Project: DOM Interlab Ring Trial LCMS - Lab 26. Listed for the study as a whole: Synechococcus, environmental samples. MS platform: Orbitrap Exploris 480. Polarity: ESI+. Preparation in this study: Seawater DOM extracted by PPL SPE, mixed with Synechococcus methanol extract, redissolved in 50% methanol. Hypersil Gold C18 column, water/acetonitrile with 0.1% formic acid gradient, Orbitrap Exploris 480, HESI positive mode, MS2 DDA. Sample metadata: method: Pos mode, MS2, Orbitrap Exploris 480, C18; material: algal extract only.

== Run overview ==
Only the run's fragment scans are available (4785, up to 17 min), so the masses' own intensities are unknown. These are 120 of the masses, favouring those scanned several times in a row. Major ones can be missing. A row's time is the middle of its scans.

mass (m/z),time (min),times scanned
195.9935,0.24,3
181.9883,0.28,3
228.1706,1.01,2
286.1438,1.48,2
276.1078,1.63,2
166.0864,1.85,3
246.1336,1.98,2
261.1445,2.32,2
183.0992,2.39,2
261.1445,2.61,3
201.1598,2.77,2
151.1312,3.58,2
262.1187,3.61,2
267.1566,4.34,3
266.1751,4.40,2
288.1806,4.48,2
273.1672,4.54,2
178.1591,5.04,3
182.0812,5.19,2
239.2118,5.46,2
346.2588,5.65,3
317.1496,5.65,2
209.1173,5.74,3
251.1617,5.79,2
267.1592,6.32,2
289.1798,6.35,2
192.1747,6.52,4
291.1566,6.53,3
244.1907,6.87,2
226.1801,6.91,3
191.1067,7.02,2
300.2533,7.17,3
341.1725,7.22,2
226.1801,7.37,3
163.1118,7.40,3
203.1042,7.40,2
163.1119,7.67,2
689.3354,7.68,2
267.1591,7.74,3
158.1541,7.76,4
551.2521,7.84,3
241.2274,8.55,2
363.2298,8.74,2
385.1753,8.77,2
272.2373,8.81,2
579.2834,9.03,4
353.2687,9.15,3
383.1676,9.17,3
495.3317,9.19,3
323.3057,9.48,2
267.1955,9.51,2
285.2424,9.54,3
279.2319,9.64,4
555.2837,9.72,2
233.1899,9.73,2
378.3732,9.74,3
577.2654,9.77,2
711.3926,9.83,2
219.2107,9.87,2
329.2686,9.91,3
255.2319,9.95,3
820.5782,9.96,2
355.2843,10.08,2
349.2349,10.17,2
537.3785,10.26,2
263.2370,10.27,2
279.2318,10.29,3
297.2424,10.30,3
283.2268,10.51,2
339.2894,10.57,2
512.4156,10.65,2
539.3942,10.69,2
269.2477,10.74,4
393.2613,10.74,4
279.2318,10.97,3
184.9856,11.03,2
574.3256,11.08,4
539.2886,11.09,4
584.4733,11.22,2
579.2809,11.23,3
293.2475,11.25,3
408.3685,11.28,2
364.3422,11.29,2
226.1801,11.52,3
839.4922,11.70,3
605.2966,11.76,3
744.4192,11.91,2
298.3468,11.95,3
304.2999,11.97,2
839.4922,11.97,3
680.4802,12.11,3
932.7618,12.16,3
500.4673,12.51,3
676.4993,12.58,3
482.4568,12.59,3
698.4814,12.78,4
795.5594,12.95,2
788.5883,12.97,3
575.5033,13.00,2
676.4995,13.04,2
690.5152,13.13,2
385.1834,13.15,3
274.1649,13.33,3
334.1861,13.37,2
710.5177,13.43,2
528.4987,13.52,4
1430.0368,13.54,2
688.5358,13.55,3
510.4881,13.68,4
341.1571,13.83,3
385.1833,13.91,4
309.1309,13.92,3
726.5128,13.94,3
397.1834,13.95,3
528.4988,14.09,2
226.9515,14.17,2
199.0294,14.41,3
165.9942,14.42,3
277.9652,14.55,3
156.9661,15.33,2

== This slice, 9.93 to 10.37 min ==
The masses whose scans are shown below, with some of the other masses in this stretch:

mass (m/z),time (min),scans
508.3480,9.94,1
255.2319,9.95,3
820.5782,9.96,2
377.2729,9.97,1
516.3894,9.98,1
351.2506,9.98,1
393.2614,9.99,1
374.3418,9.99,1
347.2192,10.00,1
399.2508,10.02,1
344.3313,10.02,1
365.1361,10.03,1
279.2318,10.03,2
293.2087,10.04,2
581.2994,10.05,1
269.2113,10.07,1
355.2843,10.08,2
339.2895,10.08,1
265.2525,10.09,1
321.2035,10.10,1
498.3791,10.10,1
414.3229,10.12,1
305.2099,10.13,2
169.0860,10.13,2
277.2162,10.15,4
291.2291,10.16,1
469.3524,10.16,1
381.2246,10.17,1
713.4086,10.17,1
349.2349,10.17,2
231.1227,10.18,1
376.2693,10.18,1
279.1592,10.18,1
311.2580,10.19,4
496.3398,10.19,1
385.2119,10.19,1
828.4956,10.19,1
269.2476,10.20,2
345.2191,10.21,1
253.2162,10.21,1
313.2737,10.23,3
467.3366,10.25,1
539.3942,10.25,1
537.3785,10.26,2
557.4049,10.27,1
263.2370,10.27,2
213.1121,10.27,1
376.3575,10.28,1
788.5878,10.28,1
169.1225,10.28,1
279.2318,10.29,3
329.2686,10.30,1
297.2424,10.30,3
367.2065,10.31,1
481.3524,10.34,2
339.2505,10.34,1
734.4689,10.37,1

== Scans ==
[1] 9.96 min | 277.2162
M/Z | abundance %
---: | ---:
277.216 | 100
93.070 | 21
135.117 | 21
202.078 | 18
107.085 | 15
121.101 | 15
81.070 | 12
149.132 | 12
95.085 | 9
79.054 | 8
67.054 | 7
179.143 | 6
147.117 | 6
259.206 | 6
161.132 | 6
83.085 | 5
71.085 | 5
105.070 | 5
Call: The ion is C18H29O2+.
Annotated peaks:
  m/z 67.054 C5H7+
  m/z 71.085 C5H11+
  m/z 79.054 C6H7+ (loss of C12H22O2)
  m/z 81.070 C6H9+ (loss of C12H20O2)
  m/z 83.085 C6H11+ (loss of C12H18O2)
  m/z 93.070 C7H9+ (loss of C11H20O2)
  m/z 95.085 C7H11+ (loss of C11H18O2)
  m/z 105.070 C8H9+ (loss of C10H20O2)
  m/z 107.085 C8H11+ (loss of C10H18O2)
  m/z 121.101 C9H13+ (loss of C9H16O2)
  m/z 135.117 C10H15+ (loss of C8H14O2)
  m/z 147.117 C11H15+ (loss of C7H14O2)
  m/z 149.132 C11H17+ (loss of C7H12O2)
  m/z 161.132 C12H17+ (loss of C6H12O2)
  m/z 179.143 C12H19O+ (loss of C6H10O)
  m/z 259.206 C18H27O+ (loss of H2O)
  m/z 277.216 C18H29O2+ precursor

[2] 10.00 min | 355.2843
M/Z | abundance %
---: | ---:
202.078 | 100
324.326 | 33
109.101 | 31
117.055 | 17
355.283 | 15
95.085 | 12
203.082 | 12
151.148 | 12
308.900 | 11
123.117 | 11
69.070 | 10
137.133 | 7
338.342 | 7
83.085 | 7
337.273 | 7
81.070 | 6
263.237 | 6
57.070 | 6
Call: Likely formula C21H38O4 ([M+H]+, ion C21H39O4+). Some main peaks are unassigned, so the spectrum may be mixed.

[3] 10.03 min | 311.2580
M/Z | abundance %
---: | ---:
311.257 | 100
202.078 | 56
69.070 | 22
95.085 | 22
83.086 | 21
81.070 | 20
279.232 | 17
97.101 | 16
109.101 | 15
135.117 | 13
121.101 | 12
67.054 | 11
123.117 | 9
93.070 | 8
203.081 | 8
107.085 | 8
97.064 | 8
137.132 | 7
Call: The ion is C19H35O3+.
Annotated peaks:
  m/z 67.054 C5H7+
  m/z 69.070 C5H9+
  m/z 81.070 C6H9+
  m/z 83.086 C6H11+
  m/z 93.070 C7H9+
  m/z 95.085 C7H11+
  m/z 97.064 C6H9O+
  m/z 97.101 C7H13+
  m/z 107.085 C8H11+
  m/z 109.101 C8H13+
  m/z 121.101 C9H13+ (loss of C10H22O3)
  m/z 123.117 C9H15+ (loss of C10H20O3)
  m/z 135.117 C10H15+ (loss of C9H20O3)
  m/z 137.132 C10H17+ (loss of C9H18O3)
  m/z 279.232 C18H31O2+ (loss of CH4O)
  m/z 311.257 C19H35O3+ precursor

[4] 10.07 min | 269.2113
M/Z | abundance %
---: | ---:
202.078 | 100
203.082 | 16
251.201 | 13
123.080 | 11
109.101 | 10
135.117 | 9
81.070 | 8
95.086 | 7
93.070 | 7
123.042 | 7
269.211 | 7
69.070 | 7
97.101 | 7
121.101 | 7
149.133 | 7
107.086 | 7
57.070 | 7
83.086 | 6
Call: Likely formula C16H28O3 ([M+H]+, ion C16H29O3+). Some main peaks are unassigned, so the spectrum may be mixed.

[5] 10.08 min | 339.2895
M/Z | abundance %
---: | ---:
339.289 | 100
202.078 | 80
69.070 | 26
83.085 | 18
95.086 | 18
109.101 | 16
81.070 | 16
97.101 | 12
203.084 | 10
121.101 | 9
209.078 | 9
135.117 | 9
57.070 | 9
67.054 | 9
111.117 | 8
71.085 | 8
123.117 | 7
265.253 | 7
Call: The ion is C21H39O3+.
Annotated peaks:
  m/z 57.070 C4H9+
  m/z 67.054 C5H7+
  m/z 69.070 C5H9+
  m/z 71.085 C5H11+
  m/z 81.070 C6H9+
  m/z 83.085 C6H11+
  m/z 95.086 C7H11+
  m/z 97.101 C7H13+
  m/z 109.101 C8H13+
  m/z 111.117 C8H15+
  m/z 121.101 C9H13+
  m/z 123.117 C9H15+
  m/z 135.117 C10H15+
  m/z 265.253 C18H33O+ (loss of C3H6O2)
  m/z 339.289 C21H39O3+ precursor

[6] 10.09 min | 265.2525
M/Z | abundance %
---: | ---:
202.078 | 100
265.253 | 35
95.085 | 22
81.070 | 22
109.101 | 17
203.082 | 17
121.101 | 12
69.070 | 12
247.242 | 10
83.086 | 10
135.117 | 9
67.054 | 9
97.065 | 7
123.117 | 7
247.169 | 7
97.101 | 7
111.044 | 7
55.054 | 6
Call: Likely formula C18H32O ([M+H]+, ion C18H33O+).

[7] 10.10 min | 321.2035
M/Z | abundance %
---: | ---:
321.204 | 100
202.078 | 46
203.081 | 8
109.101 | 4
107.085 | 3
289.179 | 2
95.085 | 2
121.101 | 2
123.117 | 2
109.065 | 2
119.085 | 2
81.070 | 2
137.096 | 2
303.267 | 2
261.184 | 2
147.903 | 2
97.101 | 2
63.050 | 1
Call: The ion is C17H30NaO4+. This ion alone may not settle the call.

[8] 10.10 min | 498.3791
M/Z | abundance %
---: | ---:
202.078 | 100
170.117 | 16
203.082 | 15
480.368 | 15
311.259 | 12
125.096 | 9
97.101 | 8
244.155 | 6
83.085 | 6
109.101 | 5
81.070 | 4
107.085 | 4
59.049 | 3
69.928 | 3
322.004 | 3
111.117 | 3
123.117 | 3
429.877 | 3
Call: Best ion formula, uncertain: C28H52NO6+.

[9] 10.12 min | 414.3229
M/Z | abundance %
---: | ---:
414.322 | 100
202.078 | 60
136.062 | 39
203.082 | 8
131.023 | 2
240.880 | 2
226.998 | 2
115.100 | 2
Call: Low-mass fragments fit 136.062 C5H6N5+. Ranked ion formulas (unconfirmed): C24H40N5O+, score 0.10. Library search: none.

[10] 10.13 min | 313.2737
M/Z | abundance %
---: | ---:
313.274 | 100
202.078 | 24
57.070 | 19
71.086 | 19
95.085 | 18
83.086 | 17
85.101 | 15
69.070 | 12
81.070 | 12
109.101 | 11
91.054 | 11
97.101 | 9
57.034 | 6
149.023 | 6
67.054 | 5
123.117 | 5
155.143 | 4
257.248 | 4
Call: The ion is C19H37O3+. Likely class: Glycerolipids. May be an in-source fragment.
Annotated peaks:
  m/z 57.034 C3H5O+
  m/z 57.070 C4H9+
  m/z 67.054 C5H7+
  m/z 69.070 C5H9+
  m/z 71.086 C5H11+
  m/z 81.070 C6H9+
  m/z 83.086 C6H11+
  m/z 85.101 C6H13+
  m/z 91.054 C7H7+
  m/z 95.085 C7H11+
  m/z 97.101 C7H13+
  m/z 109.101 C8H13+
  m/z 123.117 C9H15+ (loss of C10H22O3)
  m/z 155.143 C10H19O+ (loss of C9H18O2)
  m/z 257.248 C16H33O2+ (loss of C3H4O)
  m/z 313.274 C19H37O3+ precursor

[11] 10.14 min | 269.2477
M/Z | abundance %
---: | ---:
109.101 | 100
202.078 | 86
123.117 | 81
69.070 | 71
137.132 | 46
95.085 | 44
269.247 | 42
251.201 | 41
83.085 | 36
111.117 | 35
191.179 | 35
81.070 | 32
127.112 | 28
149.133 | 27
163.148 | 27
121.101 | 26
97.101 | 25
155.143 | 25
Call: Likely formula C17H32O2 ([M+H]+, ion C17H33O2+).
Annotated peaks:
  m/z 69.070 C5H9+
  m/z 81.070 C6H9+ (loss of C11H24O2)
  m/z 83.085 C6H11+ (loss of C11H22O2)
  m/z 95.085 C7H11+ (loss of C10H22O2)
  m/z 97.101 C7H13+ (loss of C10H20O2)
  m/z 109.101 C8H13+ (loss of C9H20O2)
  m/z 111.117 C8H15+ (loss of C9H18O2)
  m/z 121.101 C9H13+
  m/z 123.117 C9H15+ (loss of C8H18O2)
  m/z 127.112 C8H15O+ (loss of C9H18O)
  m/z 137.132 C10H17+ (loss of C7H16O2)
  m/z 155.143 C10H19O+ (loss of C7H14O)
  m/z 191.179 C14H23+
  m/z 269.247 C17H33O2+ precursor

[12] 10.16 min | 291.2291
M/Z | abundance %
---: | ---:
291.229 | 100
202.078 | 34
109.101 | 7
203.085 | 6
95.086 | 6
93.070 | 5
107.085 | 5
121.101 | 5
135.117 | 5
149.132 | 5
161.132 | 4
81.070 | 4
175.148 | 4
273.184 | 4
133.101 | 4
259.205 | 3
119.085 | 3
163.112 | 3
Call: Appears at about the same time as scan 11, and the two masses fit one molecule, C17H32O2, as [M+H]+ there and [M+Na]+ here. That would make the ion C17H32NaO2+.

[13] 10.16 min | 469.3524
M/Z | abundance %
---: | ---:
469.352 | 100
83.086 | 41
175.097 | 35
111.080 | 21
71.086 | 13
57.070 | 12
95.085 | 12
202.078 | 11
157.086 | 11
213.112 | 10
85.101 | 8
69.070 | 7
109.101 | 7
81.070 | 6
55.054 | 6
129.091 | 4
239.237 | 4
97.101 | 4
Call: Best ion formula, uncertain: C27H49O6+.
Annotated peaks:
  m/z 55.054 C4H7+
  m/z 57.070 C4H9+
  m/z 69.070 C5H9+
  m/z 71.086 C5H11+
  m/z 81.070 C6H9+
  m/z 83.086 C6H11+
  m/z 85.101 C6H13+
  m/z 95.085 C7H11+
  m/z 97.101 C7H13+
  m/z 109.101 C8H13+
  m/z 111.080 C7H11O+
  m/z 129.091 C7H13O2+
  m/z 157.086 C8H13O3+
  m/z 175.097 C8H15O4+
  m/z 213.112 C11H17O4+
  m/z 239.237 C16H31O+
  m/z 469.352 C27H49O6+ precursor

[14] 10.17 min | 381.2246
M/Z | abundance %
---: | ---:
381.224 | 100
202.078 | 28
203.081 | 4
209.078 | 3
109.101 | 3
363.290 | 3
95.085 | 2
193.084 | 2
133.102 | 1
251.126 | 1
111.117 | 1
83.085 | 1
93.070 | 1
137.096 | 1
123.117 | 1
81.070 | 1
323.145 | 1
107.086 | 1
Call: Likely formula C19H34O6 ([M+Na]+, ion C19H34NaO6+).

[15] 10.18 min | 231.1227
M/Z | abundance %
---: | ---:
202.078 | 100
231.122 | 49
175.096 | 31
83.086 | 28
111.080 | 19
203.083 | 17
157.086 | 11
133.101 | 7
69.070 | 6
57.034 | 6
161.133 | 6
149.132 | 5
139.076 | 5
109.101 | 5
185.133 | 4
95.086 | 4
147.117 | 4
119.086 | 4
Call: Best ion formula, uncertain: C11H19O5+. This ion alone may not settle the call.

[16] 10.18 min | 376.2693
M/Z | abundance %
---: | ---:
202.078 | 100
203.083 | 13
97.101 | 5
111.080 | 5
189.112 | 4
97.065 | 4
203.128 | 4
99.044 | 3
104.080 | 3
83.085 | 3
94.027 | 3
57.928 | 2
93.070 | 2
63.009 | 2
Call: Appears at about the same time as scan 14, and the two masses fit one molecule, C19H34O6, as [M+Na]+ there and [M+NH4]+ here. That would make the ion C19H38NO6+.

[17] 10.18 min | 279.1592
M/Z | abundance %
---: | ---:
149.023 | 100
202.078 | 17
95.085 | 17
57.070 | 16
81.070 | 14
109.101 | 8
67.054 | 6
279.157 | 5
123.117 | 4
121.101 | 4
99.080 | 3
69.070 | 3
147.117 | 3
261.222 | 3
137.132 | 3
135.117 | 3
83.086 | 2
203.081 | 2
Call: [M+H]+ of C16H22O4. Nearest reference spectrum Dibutyl phthalate, C(CC)COC(=O)c1ccccc1C(=O)OCCCC; the fit is partial, so an isomer is as likely. Ambiguous: O=C1CCC2(CC1)OOC1(O2)C2CC3CC(C2)CC1C3 fits too. (Benzenoids / Benzene and substituted derivatives).
Annotated peaks:
  m/z 67.054 C5H7+
  m/z 69.070 C5H9+
  m/z 81.070 C6H9+ (loss of C10H14O4)
  m/z 95.085 C7H11+ (loss of C9H12O4)
  m/z 109.101 C8H13+ (loss of C8H10O4)
  m/z 121.101 C9H13+ (loss of C7H10O4)
  m/z 123.117 C9H15+ (loss of C7H8O4)
  m/z 135.117 C10H15+ (loss of C6H8O4)
  m/z 137.132 C10H17+ (loss of C6H6O4)
  m/z 149.023 C8H5O3+ (loss of C8H18O)
  m/z 279.157 C16H23O4+ precursor

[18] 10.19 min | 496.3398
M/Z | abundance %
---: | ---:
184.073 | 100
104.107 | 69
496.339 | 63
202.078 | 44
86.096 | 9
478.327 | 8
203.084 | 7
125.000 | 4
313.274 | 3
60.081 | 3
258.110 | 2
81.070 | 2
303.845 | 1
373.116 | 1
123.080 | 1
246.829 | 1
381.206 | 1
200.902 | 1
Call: lysophosphatidylcholine; LPC 16:0; C24H50NO7P; [M+H]+. Branching and the place of the chain on the backbone are not determined.
Annotated peaks:
  m/z 86.096 C5H12N+
  m/z 104.107 C5H14NO+
  m/z 184.073 C5H15NO4P+
  m/z 496.339 C24H51NO7P+ precursor

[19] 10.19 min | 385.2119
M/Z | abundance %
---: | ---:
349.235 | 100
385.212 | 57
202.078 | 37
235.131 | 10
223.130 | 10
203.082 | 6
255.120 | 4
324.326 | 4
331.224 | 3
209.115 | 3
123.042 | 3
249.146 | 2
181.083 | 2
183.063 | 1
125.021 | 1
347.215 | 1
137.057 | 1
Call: Likely formula C19H35ClO4 ([M+Na]+, ion C19H35ClNaO4+).
Annotated peaks:
  m/z 223.130 C11H20NaO3+ (loss of C8H15ClO)
  m/z 235.131 C12H20NaO3+ (loss of C7H15ClO)
  m/z 349.235 C19H34NaO4+ (loss of HCl)
  m/z 385.212 C19H35ClNaO4+ precursor

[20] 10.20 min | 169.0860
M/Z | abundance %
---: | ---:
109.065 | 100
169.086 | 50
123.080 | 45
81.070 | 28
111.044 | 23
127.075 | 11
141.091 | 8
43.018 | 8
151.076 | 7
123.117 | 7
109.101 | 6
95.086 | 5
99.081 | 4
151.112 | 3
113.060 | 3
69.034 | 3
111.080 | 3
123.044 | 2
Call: Likely formula C9H12O3 ([M+H]+, ion C9H13O3+).
Annotated peaks:
  m/z 43.018 C2H3O+ (loss of C7H10O2)
  m/z 81.070 C6H9+ (loss of C3H4O3)
  m/z 95.086 C7H11+ (loss of C2H2O3)
  m/z 109.065 C7H9O+ (loss of C2H4O2)
  m/z 111.044 C6H7O2+ (loss of C3H6O)
  m/z 123.080 C8H11O+ (loss of CH2O2)
  m/z 127.075 C7H11O2+ (loss of C2H2O)
  m/z 141.091 C8H13O2+ (loss of CO)
  m/z 151.076 C9H11O2+ (loss of H2O)
  m/z 169.086 C9H13O3+ precursor
Structure candidates for C9H12O3 [M+H]+, most likely first:
  3-methyl-2-(3-oxobutyl)-2H-furan-5-one, CC(=O)CCC1OC(=O)C=C1C, p=27%
  3,5-dimethyl-5-(2-oxopropyl)furan-2-one, CC(=O)CC1(C)C=C(C)C(=O)O1, p=14%
  CC(=O)CCC1=C(C)COC1=O (in silico), p=5%
  something else, p=54%

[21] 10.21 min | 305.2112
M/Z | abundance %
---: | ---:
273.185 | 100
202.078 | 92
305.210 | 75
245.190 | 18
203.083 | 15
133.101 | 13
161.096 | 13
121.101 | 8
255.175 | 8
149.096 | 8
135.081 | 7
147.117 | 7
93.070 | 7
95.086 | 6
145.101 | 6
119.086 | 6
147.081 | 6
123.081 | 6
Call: The ion is C19H29O3+.
Annotated peaks:
  m/z 93.070 C7H9+
  m/z 95.086 C7H11+
  m/z 119.086 C9H11+ (loss of C10H18O3)
  m/z 121.101 C9H13+ (loss of C10H16O3)
  m/z 123.081 C8H11O+ (loss of C11H18O2)
  m/z 133.101 C10H13+ (loss of C9H16O3)
  m/z 135.081 C9H11O+ (loss of C10H18O2)
  m/z 145.101 C11H13+ (loss of C8H16O3)
  m/z 147.081 C10H11O+ (loss of C9H18O2)
  m/z 147.117 C11H15+ (loss of C8H14O3)
  m/z 149.096 C10H13O+ (loss of C9H16O2)
  m/z 161.096 C11H13O+ (loss of C8H16O2)
  m/z 245.190 C17H25O+ (loss of C2H4O2)
  m/z 255.175 C18H23O+
  m/z 273.185 C18H25O2+ (loss of CH4O)
  m/z 305.210 C19H29O3+ precursor

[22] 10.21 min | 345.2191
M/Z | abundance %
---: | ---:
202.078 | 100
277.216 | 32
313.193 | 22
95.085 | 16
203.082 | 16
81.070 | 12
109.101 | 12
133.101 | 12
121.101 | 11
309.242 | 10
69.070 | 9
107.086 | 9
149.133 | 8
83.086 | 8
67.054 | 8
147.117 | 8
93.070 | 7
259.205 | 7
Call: Mass differences fit CH4O to 313.193, HCl to 309.242. Low-mass fragments fit 149.133 C11H17+, 147.117 C11H15+, 133.101 C10H13+, 121.101 C9H13+, 109.101 C8H13+, 107.086 C8H11+, 95.085 C7H11+, 93.070 C7H9+, 83.086 C6H11+, 81.070 C6H9+, 69.070 C5H9+, 67.054 C5H7+. Formula: undetermined. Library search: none.

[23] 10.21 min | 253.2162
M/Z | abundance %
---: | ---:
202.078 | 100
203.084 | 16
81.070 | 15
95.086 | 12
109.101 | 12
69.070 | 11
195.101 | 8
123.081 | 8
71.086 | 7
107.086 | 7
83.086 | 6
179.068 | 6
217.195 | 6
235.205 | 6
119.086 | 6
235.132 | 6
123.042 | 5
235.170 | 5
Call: Likely formula C16H28O2 ([M+H]+, ion C16H29O2+). Some main peaks are unassigned, so the spectrum may be mixed.

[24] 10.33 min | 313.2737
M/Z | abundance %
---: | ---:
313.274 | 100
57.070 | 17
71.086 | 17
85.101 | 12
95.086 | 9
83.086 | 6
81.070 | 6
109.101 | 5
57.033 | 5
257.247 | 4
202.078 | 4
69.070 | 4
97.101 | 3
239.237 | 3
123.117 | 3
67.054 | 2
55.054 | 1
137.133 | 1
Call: The ion is C19H37O3+. Likely class: Glycerolipids.
Annotated peaks:
  m/z 55.054 C4H7+
  m/z 57.033 C3H5O+
  m/z 57.070 C4H9+
  m/z 67.054 C5H7+
  m/z 69.070 C5H9+
  m/z 71.086 C5H11+
  m/z 81.070 C6H9+
  m/z 83.086 C6H11+
  m/z 85.101 C6H13+
  m/z 95.086 C7H11+
  m/z 97.101 C7H13+
  m/z 109.101 C8H13+
  m/z 123.117 C9H15+ (loss of C10H22O3)
  m/z 137.133 C10H17+ (loss of C9H20O3)
  m/z 239.237 C16H31O+ (loss of C3H6O2)
  m/z 257.247 C16H33O2+ (loss of C3H4O)
  m/z 313.274 C19H37O3+ precursor

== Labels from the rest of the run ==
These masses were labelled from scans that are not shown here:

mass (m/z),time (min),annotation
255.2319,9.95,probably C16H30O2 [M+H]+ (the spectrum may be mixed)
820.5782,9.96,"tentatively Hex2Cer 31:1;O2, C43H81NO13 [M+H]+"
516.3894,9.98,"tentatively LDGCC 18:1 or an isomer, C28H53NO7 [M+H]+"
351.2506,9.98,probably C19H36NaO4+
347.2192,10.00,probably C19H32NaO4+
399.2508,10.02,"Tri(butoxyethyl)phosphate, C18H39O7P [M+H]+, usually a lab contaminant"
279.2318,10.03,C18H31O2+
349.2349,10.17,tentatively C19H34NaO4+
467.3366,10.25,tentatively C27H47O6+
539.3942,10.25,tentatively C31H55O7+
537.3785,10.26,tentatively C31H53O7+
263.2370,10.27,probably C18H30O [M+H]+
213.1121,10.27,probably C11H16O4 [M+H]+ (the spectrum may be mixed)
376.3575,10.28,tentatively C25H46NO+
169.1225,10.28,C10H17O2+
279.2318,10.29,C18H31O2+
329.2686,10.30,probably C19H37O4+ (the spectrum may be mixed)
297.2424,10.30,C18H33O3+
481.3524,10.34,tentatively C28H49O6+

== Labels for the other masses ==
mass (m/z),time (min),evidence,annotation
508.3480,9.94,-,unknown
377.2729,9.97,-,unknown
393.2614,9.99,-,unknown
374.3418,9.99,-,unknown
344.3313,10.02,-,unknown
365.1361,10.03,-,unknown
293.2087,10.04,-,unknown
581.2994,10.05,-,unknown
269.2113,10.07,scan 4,probably C16H28O3 [M+H]+ (the spectrum may be mixed)
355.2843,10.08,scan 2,probably C21H38O4 [M+H]+ (the spectrum may be mixed)
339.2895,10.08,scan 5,C21H39O3+
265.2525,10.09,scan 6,probably C18H32O [M+H]+
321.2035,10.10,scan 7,probably C17H30NaO4+
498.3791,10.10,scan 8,tentatively C28H52NO6+
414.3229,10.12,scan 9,unknown
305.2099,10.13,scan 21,C19H29O3+
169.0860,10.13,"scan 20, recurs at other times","probably C9H12O3 [M+H]+ (perhaps background, or a peak's tail)"
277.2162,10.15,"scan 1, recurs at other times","C18H29O2+ (perhaps background, or a peak's tail)"
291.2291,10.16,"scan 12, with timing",probably [M+Na]+ of the molecule that gives 269.2476 (C17H32O2)
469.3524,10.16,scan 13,tentatively C27H49O6+
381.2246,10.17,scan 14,probably C19H34O6 [M+Na]+
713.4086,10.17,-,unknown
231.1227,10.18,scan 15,tentatively C11H19O5+
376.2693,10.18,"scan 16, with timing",probably [M+NH4]+ of the molecule that gives 381.2246 (C19H34O6)
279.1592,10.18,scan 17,"tentatively Dibutyl phthalate or an isomer, C16H22O4 [M+H]+, usually a lab contaminant"
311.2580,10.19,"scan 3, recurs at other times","C19H35O3+ (perhaps background, or a peak's tail)"
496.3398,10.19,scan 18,"LPC 16:0, C24H50NO7P [M+H]+"
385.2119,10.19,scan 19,probably C19H35ClO4 [M+Na]+
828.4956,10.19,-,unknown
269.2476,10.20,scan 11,probably C17H32O2 [M+H]+
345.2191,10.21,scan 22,unknown
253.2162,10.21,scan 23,probably C16H28O2 [M+H]+ (the spectrum may be mixed)
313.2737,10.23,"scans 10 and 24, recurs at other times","C19H37O3+ (perhaps background, or a peak's tail)"
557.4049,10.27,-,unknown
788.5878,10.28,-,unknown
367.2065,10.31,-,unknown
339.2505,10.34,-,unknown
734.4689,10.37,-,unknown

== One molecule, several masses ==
- At 10.17 min, 2 masses probably come from one molecule, C19H34O6: 381.2246 [M+Na]+ and 376.2693 [M+NH4]+.
- At 10.20 min, 2 masses probably come from one molecule, C17H32O2: 269.2476 [M+H]+ and 291.2291 [M+Na]+.